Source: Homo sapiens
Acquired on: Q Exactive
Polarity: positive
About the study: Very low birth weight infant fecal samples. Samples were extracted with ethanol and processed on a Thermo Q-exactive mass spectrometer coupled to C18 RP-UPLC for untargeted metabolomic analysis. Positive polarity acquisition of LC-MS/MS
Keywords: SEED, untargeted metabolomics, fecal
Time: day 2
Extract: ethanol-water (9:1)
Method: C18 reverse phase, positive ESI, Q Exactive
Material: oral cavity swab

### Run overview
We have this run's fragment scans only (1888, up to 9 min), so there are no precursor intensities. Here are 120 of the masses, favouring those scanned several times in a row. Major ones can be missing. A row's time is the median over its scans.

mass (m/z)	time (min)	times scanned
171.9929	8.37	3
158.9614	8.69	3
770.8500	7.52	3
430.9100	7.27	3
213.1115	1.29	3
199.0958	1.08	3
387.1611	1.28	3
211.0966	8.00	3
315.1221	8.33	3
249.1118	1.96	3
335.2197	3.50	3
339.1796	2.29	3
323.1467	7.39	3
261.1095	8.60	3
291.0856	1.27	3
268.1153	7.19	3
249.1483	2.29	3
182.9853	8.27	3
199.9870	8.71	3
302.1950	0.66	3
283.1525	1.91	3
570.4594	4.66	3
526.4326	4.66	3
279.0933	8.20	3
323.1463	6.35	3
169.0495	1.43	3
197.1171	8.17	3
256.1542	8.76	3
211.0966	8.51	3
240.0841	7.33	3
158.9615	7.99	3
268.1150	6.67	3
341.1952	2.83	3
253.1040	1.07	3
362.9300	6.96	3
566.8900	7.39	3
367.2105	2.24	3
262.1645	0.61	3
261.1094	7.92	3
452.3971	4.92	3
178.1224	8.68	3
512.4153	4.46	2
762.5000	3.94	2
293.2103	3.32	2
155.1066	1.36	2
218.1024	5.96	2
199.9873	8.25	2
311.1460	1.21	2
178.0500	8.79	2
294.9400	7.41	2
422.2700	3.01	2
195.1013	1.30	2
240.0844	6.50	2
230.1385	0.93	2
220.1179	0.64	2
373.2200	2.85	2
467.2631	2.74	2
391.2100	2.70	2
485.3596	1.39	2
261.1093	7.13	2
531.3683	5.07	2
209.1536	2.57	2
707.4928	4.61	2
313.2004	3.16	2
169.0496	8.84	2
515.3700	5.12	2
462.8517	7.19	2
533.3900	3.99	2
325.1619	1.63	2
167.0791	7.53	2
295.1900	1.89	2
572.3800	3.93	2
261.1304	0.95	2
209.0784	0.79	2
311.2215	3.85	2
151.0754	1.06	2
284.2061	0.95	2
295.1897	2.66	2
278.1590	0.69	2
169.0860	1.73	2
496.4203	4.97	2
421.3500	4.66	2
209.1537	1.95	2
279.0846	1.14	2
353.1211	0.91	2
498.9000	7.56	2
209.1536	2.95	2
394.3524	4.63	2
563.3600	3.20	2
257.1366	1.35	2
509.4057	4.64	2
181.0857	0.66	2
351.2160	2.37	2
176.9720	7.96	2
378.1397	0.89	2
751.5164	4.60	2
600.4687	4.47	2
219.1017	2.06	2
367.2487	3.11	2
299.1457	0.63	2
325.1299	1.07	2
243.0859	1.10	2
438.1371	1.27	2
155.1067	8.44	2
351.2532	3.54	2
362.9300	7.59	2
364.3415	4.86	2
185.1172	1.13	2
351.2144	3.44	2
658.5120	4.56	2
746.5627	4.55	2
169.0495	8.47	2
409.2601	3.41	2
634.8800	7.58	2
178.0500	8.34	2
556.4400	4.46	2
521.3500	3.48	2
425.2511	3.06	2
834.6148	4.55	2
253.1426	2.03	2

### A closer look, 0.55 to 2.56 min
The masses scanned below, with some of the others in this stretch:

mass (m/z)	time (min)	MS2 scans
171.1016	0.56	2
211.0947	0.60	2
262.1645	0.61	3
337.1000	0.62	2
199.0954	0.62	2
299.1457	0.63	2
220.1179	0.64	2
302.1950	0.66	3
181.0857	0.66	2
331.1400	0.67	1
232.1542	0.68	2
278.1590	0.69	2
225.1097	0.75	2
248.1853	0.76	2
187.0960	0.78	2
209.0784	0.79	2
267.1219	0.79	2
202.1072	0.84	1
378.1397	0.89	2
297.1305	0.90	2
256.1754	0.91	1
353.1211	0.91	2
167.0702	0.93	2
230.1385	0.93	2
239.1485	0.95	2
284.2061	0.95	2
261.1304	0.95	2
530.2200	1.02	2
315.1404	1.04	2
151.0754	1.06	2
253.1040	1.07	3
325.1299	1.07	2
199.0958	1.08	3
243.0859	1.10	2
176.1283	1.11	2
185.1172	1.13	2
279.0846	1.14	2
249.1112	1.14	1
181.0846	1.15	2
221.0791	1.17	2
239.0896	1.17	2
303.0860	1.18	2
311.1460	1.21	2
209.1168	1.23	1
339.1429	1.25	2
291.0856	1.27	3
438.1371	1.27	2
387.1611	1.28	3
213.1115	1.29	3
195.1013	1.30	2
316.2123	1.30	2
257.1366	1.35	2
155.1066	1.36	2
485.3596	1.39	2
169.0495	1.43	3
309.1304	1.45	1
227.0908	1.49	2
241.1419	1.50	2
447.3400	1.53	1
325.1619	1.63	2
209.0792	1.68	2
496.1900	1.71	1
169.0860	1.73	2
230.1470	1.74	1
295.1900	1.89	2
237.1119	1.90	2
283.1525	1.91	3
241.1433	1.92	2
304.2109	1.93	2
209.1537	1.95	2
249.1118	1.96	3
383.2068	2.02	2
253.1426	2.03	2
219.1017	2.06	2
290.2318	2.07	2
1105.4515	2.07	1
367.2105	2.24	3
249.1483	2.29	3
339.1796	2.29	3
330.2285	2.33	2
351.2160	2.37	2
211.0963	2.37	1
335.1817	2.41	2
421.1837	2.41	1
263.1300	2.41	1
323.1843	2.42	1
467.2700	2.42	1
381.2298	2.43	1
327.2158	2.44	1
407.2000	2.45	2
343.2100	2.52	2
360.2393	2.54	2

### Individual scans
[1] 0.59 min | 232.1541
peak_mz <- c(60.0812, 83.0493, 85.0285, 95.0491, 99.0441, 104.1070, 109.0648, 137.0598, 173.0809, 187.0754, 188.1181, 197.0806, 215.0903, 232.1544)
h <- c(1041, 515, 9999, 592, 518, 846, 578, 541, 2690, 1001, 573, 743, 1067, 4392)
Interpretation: Fragment formulas: 173.0809 C8H13O4+, 104.1070 C5H14NO+, 85.0285 C4H5O2+, 60.0812 C3H10N+. CAR 4:0, C11H21NO4, [M+H]+; acylcarnitine by its class-specific fragments.

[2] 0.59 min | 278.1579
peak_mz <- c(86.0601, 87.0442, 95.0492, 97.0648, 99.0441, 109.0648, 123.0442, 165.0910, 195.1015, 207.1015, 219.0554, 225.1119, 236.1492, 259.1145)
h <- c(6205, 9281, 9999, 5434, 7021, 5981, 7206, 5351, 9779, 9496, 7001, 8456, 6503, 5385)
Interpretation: Ion formula C12H24NO6+; adduct and structure open. (p = 0.94)

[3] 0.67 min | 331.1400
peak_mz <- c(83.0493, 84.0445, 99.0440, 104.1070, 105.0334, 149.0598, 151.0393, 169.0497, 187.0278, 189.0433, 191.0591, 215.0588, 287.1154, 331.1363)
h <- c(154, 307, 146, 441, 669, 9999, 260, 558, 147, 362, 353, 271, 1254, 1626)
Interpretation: Tentative composition C15H23O8+. (p = 0.66).
Ranked candidates for C15H22O8 [M+H]+:
- 0.15 O=C(OCCOCC(O)C(O)C(O)C(O)CO)c1ccccc1 (in silico)
- 0.85 something else

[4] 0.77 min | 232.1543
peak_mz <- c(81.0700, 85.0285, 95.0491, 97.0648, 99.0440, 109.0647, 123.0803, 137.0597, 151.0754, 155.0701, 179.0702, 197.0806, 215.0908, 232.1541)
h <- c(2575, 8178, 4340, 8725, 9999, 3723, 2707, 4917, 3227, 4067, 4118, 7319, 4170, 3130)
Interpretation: Lipid: CAR 4:0 (C11H21NO4, [M+H]+). Branching and the place of the chain on the backbone are not determined.

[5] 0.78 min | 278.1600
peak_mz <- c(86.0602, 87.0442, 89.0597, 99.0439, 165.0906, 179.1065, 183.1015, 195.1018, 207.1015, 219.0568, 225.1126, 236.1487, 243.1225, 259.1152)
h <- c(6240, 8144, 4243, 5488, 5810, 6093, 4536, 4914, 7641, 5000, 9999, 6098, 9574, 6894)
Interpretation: Ion formula C12H24NO6+; adduct and structure open. (p = 0.97)

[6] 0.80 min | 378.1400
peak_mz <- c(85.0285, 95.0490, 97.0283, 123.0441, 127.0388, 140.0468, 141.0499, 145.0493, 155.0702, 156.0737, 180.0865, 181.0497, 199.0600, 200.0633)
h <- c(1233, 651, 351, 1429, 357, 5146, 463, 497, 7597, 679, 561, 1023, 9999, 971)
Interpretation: Assigned product ions: 199.0600 C9H11O5+, 155.0702 C8H11O3+, 123.0441 C7H7O2+, 85.0285 C4H5O2+. [M+NH4]+ of C15H20O10: Glucosyringic acid, COc1cc(C(=O)O)cc(OC)c1OC1OC(CO)C(O)C(O)C1O, or an isomer much like it. (p = 0.94). Class: Tannins.
Ranked candidates for C15H20O10 [M+NH4]+:
- 0.40 Glucosyringic acid, COc1cc(C(=O)O)cc(OC)c1OC1OC(CO)C(O)C(O)C1O
- 0.12 Benzoic acid + 1O, 2MeO, O-Hex, COc1cc(C(=O)OC2OC(CO)C(O)C(O)C2O)cc(OC)c1O
- 0.48 something else

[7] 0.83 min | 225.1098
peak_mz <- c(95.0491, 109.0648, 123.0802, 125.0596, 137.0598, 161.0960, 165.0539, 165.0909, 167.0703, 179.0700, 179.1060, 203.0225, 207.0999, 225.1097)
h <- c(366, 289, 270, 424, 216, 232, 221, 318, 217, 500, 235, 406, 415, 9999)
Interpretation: Precursor loses H2O to 207.0999. Ion C10H18NaO4+, likely [M+Na]+ of C10H18O4; structure open. A better scan would help confirm this. (p = 0.75)

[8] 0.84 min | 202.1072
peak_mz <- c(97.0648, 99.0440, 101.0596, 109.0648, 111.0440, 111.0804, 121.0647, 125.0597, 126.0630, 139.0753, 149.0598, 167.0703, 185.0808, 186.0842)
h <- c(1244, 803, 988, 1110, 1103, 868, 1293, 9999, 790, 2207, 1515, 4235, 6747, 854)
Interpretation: Ion formula C9H16NO4+; adduct and structure open. (p = 1.00)

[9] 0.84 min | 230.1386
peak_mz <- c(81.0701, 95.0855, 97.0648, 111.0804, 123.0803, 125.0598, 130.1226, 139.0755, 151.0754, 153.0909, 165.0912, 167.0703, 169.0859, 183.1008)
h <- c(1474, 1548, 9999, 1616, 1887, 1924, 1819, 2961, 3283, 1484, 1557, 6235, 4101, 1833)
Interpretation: Ion C11H20NO4+, likely [M+NH4]+ of C11H16O4; structure open. (p = 0.97)

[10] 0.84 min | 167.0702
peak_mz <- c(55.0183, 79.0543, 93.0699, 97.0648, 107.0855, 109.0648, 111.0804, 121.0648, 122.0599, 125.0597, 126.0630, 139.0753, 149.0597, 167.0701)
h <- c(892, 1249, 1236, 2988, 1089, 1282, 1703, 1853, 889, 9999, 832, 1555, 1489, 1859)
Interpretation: Level 3: related to the [M+H-H2O]+ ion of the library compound, CC1(C)C2CCC1(C(=O)O)C(=O)C2, with +O -CH2 (+1.9793 Da). Ion formula C9H11O3+. The formula is firmer than the structure.

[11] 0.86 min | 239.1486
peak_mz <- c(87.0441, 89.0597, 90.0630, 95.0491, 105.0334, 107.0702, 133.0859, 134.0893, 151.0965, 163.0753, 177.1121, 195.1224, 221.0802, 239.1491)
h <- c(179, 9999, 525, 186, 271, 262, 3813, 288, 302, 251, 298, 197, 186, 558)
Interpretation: Ion formula C10H23O6+; adduct and structure open. (p = 1.00) Class: Organooxygen compounds. May be an in-source fragment.

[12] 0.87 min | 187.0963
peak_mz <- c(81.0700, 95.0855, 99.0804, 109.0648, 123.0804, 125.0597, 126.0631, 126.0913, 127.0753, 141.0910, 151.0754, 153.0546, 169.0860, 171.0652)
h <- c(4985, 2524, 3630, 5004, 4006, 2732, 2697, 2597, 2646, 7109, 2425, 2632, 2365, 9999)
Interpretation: Fragment formulas: 171.0652 C8H11O4+, 141.0910 C8H13O2+, 125.0597 C7H9O2+, 109.0648 C7H9O+, 99.0804 C6H11O+, 81.0700 C6H9+. Ion formula C9H15O4+; adduct and structure open. (p = 1.00)

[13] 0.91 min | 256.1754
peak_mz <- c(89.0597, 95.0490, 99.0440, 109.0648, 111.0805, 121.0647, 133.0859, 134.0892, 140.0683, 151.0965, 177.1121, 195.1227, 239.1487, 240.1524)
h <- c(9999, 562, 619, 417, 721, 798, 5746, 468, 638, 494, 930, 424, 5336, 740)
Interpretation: Precursor loses NH3 to 239.1487. Assigned ions: 239.1487 C10H23O6+, 89.0597 C4H9O2+. [M+NH4]+ of C10H22O6; best candidate, uncertain: pentaethylene glycol, OCCOCCOCCOCCOCCO. (p = 0.62).
Ranked candidates for C10H22O6 [M+NH4]+:
- 0.62 pentaethylene glycol, OCCOCCOCCOCCOCCO
- 0.38 something else

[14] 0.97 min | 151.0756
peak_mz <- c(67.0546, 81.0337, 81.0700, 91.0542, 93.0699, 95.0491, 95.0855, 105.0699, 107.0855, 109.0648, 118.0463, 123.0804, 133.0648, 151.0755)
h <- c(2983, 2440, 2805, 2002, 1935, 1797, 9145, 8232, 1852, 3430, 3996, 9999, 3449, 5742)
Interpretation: Ion formula C9H11O2+; adduct and structure open. (p = 1.00)

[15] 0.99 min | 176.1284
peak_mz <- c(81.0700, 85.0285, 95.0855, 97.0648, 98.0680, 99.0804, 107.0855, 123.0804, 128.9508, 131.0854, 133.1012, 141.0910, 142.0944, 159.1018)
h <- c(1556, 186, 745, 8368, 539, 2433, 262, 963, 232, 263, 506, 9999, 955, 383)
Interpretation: Fragment formulas: 141.0910 C8H13O2+, 99.0804 C6H11O+, 97.0648 C6H9O+. Ion C8H18NO3+, likely [M+NH4]+ of C8H14O3; structure open. (p = 0.95).
Ranked candidates for C8H14O3 [M+NH4]+:
- 0.05 5-ethyl-5-[(1R)-1-hydroxyethyl]oxolan-2-one, CCC1(C(C)O)CCC(=O)O1
- 0.05 4-ethyl-5-oxohexanoic acid, CCC(CCC(=O)O)C(C)=O
- 0.04 6-(1-hydroxyethyl)-5-methyloxan-2-one, CC(O)C1OC(=O)CCC1C
- 0.86 something else

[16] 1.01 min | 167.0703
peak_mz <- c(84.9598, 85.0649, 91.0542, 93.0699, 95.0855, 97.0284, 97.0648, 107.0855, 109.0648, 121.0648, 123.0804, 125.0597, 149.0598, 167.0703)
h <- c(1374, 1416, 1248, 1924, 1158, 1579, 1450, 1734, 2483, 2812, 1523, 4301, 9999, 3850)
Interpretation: Assigned product ions: 149.0598 C9H9O2+, 125.0597 C7H9O2+, 121.0648 C8H9O+, 109.0648 C7H9O+, 97.0284 C5H5O2+, 93.0699 C7H9+. Ion formula C9H11O3+; adduct and structure open. (p = 1.00)

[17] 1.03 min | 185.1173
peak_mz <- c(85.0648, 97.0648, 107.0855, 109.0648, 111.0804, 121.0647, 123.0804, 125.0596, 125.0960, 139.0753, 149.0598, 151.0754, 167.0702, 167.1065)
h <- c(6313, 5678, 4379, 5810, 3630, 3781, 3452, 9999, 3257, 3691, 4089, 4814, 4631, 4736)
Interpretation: Peaks explained: 125.0596 C7H9O2+, 109.0648 C7H9O+, 85.0648 C5H9O+. Ion formula C10H17O3+; adduct and structure open. (p = 0.98)

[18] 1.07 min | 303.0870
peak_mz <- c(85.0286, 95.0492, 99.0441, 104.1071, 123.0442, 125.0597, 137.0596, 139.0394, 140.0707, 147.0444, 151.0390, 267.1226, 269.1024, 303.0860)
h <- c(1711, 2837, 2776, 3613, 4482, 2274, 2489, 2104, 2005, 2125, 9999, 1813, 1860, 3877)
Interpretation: Ion formula C16H15O6+; adduct and structure open. (p = 0.92)

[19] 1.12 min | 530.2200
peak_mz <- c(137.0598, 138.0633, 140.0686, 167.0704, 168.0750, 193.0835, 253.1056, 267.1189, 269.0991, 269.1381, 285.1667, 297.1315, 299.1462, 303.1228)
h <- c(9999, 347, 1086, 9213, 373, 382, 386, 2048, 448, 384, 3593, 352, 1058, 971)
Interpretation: Ion C24H36NO12+, likely [M+NH4]+ of C24H32O12; structure open. (p = 0.95)

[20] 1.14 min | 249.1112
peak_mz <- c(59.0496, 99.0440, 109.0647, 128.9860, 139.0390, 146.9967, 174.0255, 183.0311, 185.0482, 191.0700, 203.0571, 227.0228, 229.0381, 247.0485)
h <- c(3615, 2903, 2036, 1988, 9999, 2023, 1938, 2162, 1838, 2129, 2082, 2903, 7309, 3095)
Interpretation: Tentative composition C14H17O4+. (p = 0.84)

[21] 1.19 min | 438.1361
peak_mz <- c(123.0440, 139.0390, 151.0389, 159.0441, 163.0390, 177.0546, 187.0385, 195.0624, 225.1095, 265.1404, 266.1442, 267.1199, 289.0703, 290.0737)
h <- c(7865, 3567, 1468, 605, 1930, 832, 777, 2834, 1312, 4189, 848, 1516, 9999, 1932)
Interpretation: Ion C20H24NO10+, likely [M+NH4]+ of C20H20O10; structure open. (p = 0.94)

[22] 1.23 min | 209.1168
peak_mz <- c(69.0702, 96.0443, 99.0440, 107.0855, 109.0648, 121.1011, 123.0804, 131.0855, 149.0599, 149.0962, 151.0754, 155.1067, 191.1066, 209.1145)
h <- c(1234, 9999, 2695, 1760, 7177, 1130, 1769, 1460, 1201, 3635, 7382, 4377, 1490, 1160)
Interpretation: Precursor loses H2O to 191.1066. Assigned ions: 155.1067 C9H15O2+, 151.0754 C9H11O2+, 109.0648 C7H9O+. Ion formula C12H17O3+; adduct and structure open. (p = 1.00)

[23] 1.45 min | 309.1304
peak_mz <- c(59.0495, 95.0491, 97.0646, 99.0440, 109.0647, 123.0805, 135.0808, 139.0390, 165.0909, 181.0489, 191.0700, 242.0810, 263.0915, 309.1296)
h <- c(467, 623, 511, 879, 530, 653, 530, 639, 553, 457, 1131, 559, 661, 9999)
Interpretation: Tentative composition C14H22NaO6+. (p = 0.64)

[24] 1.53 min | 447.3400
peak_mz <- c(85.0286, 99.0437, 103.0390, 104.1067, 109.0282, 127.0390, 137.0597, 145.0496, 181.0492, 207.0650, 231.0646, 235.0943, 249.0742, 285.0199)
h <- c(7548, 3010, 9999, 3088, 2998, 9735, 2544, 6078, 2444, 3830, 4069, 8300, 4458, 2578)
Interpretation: Fragments with one fitting formula: 104.1067 C5H14NO+, 103.0390 C4H7O3+, 85.0286 C4H5O2+. Often a marker: 104.1067 (choline); isomers are possible. No confident formula. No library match.

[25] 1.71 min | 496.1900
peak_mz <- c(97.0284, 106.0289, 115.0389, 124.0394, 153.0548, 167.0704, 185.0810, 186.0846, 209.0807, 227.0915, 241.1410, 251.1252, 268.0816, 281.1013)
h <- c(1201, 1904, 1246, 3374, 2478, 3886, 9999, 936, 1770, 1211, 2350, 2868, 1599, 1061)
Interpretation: Fragments with one fitting formula: 115.0389 C5H7O3+. No confident formula. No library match.

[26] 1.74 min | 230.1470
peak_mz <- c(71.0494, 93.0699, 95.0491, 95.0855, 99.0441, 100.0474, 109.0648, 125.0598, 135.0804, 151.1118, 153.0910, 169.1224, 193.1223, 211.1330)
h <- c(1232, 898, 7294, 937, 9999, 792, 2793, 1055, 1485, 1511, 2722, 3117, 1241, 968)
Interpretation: Ion C12H21O4+, likely [M+H]+ of C12H20O4; structure open. What was isolated is the M+1 isotope of that ion. (p = 0.90)

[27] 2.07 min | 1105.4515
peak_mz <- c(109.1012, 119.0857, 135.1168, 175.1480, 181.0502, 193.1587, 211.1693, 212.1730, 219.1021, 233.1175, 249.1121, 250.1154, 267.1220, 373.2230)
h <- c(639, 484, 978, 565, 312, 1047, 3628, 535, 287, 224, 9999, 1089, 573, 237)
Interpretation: Tentatively Lyoniside, COc1cc(C2c3c(cc(OC)c(O)c3OC)CC(CO)C2COC2OCC(O)C(O)C2O)cc(OC)c1O or a related isomer (C27H36O12, [2M+H]+). This ion alone may not settle the call. (p = 0.53)

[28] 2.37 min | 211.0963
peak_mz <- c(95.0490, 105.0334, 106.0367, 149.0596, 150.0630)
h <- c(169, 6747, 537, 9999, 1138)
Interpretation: Assigned product ions: 149.0596 C9H9O2+, 105.0334 C7H5O+. Tentatively 2-(2-Hydroxyethoxy)ethyl benzoate, O=C(OCCOCCO)c1ccccc1 or a related isomer (C11H14O4, [M+H]+). (p = 0.52). Class: Benzene and substituted derivatives.
Ranked candidates for C11H14O4 [M+H]+:
- 0.44 2-(2-Hydroxyethoxy)ethyl benzoate, O=C(OCCOCCO)c1ccccc1
- 0.56 something else

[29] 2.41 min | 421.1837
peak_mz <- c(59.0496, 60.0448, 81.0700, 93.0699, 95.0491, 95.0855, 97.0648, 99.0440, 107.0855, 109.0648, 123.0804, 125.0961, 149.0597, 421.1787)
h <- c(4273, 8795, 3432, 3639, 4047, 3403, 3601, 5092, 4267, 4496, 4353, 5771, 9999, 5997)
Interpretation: Appears at about the same time as scan 28, and together they fit one molecule, C11H14O4, as [M+H]+ there and [2M+H]+ here. The ion is then C22H29O8+.

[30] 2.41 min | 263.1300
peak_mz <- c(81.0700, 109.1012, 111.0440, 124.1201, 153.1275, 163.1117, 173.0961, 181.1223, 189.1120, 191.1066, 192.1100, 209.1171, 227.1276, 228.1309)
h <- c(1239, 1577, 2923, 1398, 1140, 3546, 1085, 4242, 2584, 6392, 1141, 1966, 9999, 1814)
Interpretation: Fragments with one fitting formula: 109.1012 C8H13+, 81.0700 C6H9+. Candidate ion formulas, none certain: C12H23O4S+, score 0.24. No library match.

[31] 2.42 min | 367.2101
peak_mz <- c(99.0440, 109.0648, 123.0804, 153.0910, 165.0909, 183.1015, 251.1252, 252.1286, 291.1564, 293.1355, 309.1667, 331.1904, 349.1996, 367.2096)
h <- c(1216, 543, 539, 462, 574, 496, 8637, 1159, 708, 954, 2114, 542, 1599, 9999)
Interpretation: Likely magnesium adduct ion: MgC16H36O5Cl+. (p = 0.67)

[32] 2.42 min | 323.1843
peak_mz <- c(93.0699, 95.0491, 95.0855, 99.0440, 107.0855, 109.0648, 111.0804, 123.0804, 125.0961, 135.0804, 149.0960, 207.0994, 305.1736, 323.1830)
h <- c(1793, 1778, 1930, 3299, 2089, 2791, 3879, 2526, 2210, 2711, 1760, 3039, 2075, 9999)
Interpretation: Precursor loses H2O to 305.1736. Ion formula C18H27O5+; adduct and structure open. A better scan would help confirm this. (p = 0.97)

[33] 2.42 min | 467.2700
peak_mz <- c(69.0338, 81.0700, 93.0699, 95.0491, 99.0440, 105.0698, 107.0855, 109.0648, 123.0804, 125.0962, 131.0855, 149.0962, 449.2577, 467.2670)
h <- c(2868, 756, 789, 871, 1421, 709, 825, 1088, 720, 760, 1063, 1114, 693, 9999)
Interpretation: Precursor loses H2O to 449.2577. Candidate ion formulas, none certain: C31H35N2O2+, score 0.55; C19H39N4O9+, score 0.38. If right, neutral C31H34N2O2, [M+H]+. Assuming C31H35N2O2+: peaks explained: 131.0855 C10H11+, 109.0648 C7H9O+, 107.0855 C8H11+, 99.0440 C5H7O2+, 95.0491 C6H7O+, 69.0338 C4H5O+. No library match.

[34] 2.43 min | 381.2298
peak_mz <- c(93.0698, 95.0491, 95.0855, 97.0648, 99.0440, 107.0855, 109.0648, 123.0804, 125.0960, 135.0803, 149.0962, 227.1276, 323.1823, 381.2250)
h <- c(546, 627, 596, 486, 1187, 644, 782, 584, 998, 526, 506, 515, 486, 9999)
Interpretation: Fragment formulas: 109.0648 C7H9O+, 107.0855 C8H11+, 99.0440 C5H7O2+, 95.0491 C6H7O+. Tentative composition C21H33O6+. (p = 0.74)

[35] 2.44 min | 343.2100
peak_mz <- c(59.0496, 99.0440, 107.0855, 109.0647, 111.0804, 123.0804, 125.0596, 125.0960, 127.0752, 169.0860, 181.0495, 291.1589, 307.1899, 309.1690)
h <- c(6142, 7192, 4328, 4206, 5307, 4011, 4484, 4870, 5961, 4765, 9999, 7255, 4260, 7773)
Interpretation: Precursor loses 2 H2O to 307.1899. Ion C18H31O6+, likely [M+H]+ of C18H30O6; structure open. (p = 0.80)

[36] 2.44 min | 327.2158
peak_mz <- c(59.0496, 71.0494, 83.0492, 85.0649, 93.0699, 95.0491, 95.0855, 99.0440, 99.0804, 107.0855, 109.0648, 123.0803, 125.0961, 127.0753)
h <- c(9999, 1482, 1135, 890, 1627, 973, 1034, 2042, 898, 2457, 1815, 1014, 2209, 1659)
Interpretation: Fragments: 109.0648 C7H9O+, 107.0855 C8H11+, 99.0440 C5H7O2+, 59.0496 C3H7O+. Ion C18H31O5+, likely [M+H]+ of C18H30O5; structure open. (p = 0.85)

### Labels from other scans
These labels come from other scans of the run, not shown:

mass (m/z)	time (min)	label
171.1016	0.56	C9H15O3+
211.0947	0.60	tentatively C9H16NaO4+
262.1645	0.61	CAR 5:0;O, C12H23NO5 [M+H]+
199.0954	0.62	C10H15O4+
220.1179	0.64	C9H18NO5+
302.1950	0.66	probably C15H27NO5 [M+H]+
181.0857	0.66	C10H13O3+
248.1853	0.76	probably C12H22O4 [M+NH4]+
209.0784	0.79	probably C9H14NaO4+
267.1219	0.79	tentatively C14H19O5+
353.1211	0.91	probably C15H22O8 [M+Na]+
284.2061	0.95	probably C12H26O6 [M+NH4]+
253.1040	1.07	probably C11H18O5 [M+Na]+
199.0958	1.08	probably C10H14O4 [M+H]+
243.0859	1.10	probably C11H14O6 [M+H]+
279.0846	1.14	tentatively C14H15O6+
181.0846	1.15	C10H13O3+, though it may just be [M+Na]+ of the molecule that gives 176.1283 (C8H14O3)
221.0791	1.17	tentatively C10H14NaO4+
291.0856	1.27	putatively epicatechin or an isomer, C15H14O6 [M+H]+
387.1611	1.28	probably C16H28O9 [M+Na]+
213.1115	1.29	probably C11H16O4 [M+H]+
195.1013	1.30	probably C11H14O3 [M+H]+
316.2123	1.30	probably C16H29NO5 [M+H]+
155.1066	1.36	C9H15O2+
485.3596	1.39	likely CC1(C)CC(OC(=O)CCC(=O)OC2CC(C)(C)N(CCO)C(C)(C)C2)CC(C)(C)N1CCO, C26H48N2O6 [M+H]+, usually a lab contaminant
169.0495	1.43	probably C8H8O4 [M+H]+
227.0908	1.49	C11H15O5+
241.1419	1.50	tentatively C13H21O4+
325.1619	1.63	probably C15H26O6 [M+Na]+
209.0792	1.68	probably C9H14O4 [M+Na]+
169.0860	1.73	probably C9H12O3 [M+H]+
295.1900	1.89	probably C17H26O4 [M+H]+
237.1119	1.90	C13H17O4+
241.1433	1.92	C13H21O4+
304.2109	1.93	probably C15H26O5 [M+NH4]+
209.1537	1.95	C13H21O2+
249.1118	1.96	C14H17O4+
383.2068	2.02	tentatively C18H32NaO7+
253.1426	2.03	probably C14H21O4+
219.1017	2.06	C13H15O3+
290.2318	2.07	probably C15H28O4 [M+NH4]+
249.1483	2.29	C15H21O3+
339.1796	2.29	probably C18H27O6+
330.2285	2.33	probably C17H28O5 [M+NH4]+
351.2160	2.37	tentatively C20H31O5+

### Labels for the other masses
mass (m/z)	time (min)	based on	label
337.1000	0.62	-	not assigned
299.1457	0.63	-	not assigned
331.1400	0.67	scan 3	tentatively C15H23O8+
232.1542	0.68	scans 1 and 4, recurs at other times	CAR 4:0, C11H21NO4 [M+H]+ (perhaps background, or a peak's tail)
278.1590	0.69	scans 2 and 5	C12H24NO6+
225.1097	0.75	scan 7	probably C10H18O4 [M+Na]+
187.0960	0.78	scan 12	C9H15O4+
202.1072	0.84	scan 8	C9H16NO4+
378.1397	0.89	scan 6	Glucosyringic acid or an isomer, C15H20O10 [M+NH4]+
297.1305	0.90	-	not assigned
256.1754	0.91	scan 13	tentatively pentaethylene glycol, C10H22O6 [M+NH4]+, usually a lab contaminant
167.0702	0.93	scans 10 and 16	C9H11O3+
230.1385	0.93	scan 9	probably C11H16O4 [M+NH4]+
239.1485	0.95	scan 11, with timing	probably [M+H]+ of the molecule that gives 256.1754 (tentatively pentaethylene glycol), usually a lab contaminant
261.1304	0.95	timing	probably [M+Na]+ of the molecule that gives 256.1754 (tentatively pentaethylene glycol), usually a lab contaminant
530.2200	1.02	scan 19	probably C24H32O12 [M+NH4]+
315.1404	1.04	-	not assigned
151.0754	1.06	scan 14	C9H11O2+
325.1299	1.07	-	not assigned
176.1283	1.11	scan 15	probably C8H14O3 [M+NH4]+
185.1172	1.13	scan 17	C10H17O3+
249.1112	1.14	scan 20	tentatively C14H17O4+
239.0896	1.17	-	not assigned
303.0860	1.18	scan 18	C16H15O6+
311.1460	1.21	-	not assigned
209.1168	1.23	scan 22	C12H17O3+
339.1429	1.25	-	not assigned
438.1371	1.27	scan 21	probably C20H20O10 [M+NH4]+
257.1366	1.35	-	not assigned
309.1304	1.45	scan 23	tentatively C14H22NaO6+
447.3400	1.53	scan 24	not assigned
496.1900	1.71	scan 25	not assigned
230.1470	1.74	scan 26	perhaps an isotope peak of C12H21O4+
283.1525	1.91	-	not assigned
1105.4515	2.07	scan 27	tentatively Lyoniside or an isomer, C27H36O12 [2M+H]+
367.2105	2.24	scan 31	probably a magnesium adduct ion
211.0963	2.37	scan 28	tentatively 2-(2-Hydroxyethoxy)ethyl benzoate or an isomer, C11H14O4 [M+H]+, usually a lab contaminant
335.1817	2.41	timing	probably [M+Na]+ of the molecule that gives 330.2285 (C17H28O5)
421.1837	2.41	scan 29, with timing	probably [2M+H]+ of the molecule that gives 211.0963 (tentatively 2-(2-Hydroxyethoxy)ethyl benzoate or an isomer), usually a lab contaminant
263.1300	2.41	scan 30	not assigned
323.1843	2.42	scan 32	probably C18H27O5+
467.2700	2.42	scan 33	not assigned
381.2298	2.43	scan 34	tentatively C21H33O6+
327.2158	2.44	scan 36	probably C18H30O5 [M+H]+
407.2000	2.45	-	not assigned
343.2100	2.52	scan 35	probably C18H30O6 [M+H]+
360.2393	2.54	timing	probably [M+NH4]+ of the molecule that gives 343.2100 (C18H30O6)

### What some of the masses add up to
- At 0.91 min, 3 masses probably come from one molecule, tentatively pentaethylene glycol (C10H22O6), usually a lab contaminant: 256.1754 [M+NH4]+, 239.1485 [M+H]+ and 261.1304 [M+Na]+.
- At 2.33 min, 2 masses probably come from one molecule, C17H28O5: 330.2285 [M+NH4]+ and 335.1817 [M+Na]+.
- At 2.37 min, 2 masses probably come from one molecule, tentatively 2-(2-Hydroxyethoxy)ethyl benzoate or an isomer (C11H14O4), usually a lab contaminant: 211.0963 [M+H]+ and 421.1837 [2M+H]+.
- At 2.52 min, 2 masses probably come from one molecule, C18H30O6: 343.2100 [M+H]+ and 360.2393 [M+NH4]+.